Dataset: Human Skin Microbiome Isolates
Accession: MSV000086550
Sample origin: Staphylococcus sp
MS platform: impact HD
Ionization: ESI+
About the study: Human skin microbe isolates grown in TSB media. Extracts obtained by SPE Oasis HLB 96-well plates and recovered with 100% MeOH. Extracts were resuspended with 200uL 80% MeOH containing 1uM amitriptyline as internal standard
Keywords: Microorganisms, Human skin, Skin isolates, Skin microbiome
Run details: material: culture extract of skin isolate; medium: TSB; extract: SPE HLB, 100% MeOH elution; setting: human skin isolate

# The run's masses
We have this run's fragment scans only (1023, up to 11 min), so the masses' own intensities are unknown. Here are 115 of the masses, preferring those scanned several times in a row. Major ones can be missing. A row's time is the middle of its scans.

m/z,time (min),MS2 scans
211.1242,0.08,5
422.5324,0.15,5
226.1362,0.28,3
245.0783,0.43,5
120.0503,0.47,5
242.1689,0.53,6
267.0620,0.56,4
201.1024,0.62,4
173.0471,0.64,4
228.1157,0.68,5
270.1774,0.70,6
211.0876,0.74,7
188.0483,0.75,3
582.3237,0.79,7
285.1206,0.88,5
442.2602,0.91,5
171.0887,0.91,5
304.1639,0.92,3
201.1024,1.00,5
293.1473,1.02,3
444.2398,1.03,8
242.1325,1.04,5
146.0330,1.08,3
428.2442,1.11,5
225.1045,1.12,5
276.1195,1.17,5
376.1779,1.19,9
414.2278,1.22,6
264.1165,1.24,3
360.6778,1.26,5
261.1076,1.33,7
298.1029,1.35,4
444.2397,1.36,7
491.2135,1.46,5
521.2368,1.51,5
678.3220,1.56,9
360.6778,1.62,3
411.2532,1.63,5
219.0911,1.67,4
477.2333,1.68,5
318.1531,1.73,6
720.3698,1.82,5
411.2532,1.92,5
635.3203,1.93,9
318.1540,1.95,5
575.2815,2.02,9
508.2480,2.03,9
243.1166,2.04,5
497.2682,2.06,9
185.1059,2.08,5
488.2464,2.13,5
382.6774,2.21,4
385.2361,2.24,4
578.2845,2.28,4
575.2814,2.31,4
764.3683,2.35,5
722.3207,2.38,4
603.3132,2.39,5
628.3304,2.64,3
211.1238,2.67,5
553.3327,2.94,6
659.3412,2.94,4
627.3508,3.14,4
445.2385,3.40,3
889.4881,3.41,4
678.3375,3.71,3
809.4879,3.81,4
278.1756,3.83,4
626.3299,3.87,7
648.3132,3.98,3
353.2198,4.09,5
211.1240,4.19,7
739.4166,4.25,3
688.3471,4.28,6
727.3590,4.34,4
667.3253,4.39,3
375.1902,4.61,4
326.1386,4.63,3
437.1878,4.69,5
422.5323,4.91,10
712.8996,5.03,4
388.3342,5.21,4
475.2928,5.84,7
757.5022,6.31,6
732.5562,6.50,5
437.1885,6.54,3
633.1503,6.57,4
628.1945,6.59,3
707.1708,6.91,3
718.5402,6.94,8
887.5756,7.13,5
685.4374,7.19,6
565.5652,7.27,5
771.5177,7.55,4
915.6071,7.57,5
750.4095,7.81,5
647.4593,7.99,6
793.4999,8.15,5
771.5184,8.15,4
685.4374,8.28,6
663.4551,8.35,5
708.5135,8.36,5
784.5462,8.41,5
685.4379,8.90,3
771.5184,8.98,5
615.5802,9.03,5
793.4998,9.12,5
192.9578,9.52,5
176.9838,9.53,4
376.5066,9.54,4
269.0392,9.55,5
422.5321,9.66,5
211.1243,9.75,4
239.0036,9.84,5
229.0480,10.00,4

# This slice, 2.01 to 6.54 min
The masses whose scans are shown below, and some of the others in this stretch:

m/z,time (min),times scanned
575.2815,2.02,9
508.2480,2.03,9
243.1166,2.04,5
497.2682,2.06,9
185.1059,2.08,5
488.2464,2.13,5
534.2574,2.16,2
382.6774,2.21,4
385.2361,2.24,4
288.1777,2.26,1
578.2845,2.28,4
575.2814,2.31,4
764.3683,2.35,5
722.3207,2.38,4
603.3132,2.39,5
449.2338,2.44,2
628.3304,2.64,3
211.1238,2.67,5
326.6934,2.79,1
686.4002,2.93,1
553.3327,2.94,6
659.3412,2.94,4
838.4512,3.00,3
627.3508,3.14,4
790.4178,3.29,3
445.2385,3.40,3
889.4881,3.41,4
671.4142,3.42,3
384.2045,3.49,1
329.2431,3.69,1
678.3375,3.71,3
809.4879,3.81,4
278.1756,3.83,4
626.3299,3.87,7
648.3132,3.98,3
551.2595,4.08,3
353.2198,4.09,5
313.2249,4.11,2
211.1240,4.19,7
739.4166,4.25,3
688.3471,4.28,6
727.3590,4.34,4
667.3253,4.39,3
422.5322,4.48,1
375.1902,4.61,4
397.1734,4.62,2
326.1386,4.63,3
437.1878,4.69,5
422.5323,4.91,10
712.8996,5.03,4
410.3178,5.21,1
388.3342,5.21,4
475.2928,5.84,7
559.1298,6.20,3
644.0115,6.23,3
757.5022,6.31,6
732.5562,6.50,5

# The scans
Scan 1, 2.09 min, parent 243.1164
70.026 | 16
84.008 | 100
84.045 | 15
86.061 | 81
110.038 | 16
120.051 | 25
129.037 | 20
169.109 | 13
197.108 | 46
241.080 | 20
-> By mass alone: 84.008 C3H2NO2+. Formula: undetermined. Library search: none.

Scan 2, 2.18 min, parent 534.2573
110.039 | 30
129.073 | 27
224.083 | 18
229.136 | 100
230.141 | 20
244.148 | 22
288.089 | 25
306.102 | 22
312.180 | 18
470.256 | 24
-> Formula: undetermined. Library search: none.

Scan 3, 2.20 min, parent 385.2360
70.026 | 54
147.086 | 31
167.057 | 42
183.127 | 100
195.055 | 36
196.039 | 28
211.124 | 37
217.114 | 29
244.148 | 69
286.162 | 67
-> By mass alone: 167.057 C6H7N4O2+. Formula: undetermined. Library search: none.

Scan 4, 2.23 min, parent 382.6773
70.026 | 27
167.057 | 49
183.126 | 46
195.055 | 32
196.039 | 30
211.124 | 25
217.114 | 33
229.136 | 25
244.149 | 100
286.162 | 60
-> Formula: undetermined. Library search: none.

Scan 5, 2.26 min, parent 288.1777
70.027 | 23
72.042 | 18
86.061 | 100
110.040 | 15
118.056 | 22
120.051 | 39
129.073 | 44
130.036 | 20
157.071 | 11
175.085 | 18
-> Reads as magnesium adduct ion (MgC11H26N3O4+). Confidence 0.55.

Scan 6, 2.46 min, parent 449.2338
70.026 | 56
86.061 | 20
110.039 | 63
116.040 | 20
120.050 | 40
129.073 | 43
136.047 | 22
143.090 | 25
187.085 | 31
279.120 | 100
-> Formula: undetermined. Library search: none.

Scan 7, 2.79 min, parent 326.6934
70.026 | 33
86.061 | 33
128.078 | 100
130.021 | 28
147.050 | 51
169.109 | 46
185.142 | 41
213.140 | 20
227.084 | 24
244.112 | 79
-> Formula: undetermined. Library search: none.

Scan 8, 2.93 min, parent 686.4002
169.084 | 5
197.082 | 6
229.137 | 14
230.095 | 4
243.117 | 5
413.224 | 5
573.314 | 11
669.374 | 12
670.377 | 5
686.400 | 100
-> Mass differences fit NH3 to 669.374. Formula: undetermined. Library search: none.

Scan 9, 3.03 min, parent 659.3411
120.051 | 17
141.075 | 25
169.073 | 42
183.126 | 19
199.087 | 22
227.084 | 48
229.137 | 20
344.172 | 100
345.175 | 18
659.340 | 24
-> Best ion formula, uncertain: C32H47N6O9+. The call may need more than this one scan. Confidence 0.69.
Fragment ions: m/z 169.073 C6H9N4O2+; m/z 199.087 C12H11N2O+; m/z 659.340 C32H47N6O9+ precursor
Possible structures for C32H46N6O9 [M+H]+ (probability): CC(N)C(=O)N1CCCC1C(=O)NC(Cc1ccccc1)C(=O)N1CCCC1C(=O)NC(CCC(=O)O)C(=O)NC(C(=O)O)C(C)C (in silico), p=15%; something else, p=85%

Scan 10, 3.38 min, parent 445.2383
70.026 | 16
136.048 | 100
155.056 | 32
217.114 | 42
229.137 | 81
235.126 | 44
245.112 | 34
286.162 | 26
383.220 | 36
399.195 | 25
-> Reads as magnesium adduct ion (MgC17H38N2O8Na+). Confidence 0.53.

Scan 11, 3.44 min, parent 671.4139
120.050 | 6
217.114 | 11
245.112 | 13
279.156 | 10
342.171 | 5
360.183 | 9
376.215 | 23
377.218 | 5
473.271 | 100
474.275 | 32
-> Best ion formula, uncertain: C35H55N6O7+. The call may need more than this one scan. Confidence 0.57.
Fragment ions: m/z 245.112 C8H15N5O4+•; m/z 360.183 C21H22N5O+; m/z 376.215 C24H28N2O2+•; m/z 473.271 C20H37N6O7+ loss of C15H18

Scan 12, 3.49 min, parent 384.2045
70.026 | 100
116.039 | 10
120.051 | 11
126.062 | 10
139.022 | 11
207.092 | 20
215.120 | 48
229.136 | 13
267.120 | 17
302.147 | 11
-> Formula: undetermined. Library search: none.

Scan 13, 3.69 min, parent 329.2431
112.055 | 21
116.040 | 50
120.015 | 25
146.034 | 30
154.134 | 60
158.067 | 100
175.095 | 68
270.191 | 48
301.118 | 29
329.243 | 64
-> By mass alone: 154.134 C8H16N3+. Formula: undetermined. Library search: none.

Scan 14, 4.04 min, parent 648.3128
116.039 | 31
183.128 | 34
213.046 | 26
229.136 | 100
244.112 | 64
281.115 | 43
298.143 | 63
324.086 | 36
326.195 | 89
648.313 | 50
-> Formula: undetermined. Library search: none.

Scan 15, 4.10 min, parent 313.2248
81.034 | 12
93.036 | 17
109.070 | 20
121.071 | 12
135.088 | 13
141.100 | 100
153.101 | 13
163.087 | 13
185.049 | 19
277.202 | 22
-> By mass alone: 81.034 C5H5O+. Formula: undetermined. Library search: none.

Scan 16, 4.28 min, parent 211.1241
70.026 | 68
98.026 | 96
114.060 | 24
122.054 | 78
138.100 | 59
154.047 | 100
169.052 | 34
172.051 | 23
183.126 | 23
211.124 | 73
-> Formula: undetermined. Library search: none.

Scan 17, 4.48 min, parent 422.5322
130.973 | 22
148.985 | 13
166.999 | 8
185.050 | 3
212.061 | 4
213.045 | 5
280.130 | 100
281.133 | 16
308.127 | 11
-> Reads as inorganic or metal-containing ion. This scan alone may not settle the call. Confidence 0.78.

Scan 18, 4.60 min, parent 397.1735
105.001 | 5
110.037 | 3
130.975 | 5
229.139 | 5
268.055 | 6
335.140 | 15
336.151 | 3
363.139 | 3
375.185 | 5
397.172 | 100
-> Best ion formula, uncertain: C20H26N2NaO5+. This scan alone may not settle the call.

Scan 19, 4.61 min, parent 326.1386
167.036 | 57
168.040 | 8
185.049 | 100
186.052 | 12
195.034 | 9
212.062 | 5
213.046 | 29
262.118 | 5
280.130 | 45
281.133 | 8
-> Ion C19H20NO4+, likely [M+H]+ of C19H19NO4; structure open.

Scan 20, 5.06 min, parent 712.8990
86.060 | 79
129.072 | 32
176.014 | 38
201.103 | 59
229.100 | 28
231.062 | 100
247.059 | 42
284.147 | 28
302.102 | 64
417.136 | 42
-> By mass alone: 86.060 C4H8NO+. Formula: undetermined. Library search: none.

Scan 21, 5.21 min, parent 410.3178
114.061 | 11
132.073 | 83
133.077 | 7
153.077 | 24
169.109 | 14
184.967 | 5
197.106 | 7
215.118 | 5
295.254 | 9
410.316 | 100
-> By mass alone: 169.109 C7H13N4O+, 153.077 C6H9N4O+. Formula: undetermined. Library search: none.

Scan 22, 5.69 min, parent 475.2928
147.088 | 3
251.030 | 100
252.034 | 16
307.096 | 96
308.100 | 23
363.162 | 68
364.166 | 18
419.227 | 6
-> Best ion formula, uncertain: C26H35N8O+. This ion alone may not settle the call. Much of the strong signal is not assigned to this ion.

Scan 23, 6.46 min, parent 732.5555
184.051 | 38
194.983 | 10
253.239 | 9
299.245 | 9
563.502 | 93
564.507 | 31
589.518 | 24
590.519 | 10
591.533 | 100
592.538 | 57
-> [M+H]+ of PE 35:1, C40H78NO8P (rule-based lipid annotation).
Fragment ions: m/z 563.502 C36H67O4+ loss of C4H12NO4P; m/z 589.518 C38H69O4+; m/z 591.533 C38H71O4+ loss of C2H8NO4P

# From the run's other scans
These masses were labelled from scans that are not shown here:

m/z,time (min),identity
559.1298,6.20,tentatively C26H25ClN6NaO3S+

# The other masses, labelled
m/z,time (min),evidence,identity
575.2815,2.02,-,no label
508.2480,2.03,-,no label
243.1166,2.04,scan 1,no label
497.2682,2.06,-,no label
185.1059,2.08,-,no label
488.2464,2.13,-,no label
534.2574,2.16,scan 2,no label
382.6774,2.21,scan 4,no label
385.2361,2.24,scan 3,no label
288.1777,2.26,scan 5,probably a magnesium adduct ion
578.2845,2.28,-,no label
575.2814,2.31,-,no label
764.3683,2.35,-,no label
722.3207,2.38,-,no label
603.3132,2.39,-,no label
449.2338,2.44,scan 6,no label
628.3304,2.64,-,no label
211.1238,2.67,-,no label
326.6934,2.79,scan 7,no label
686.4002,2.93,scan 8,no label
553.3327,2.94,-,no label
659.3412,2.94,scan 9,tentatively C32H47N6O9+
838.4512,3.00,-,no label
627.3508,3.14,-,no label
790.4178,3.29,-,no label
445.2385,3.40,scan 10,probably a magnesium adduct ion
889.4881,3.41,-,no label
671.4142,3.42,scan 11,tentatively C35H55N6O7+
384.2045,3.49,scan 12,no label
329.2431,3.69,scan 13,no label
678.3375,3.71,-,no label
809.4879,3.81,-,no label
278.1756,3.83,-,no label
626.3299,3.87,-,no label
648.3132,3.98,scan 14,no label
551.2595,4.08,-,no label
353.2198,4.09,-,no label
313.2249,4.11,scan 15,no label
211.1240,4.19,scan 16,no label
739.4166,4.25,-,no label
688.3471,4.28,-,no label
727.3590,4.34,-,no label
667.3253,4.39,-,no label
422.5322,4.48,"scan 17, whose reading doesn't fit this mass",no label
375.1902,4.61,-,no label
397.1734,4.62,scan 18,tentatively C20H26N2NaO5+
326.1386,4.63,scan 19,probably C19H19NO4 [M+H]+
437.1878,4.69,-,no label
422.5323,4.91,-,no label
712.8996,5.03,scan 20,no label
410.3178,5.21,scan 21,no label
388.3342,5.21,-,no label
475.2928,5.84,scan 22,tentatively C26H35N8O+ (the spectrum may be mixed)
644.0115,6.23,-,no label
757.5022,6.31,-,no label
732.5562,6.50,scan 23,"PE 35:1, C40H78NO8P [M+H]+"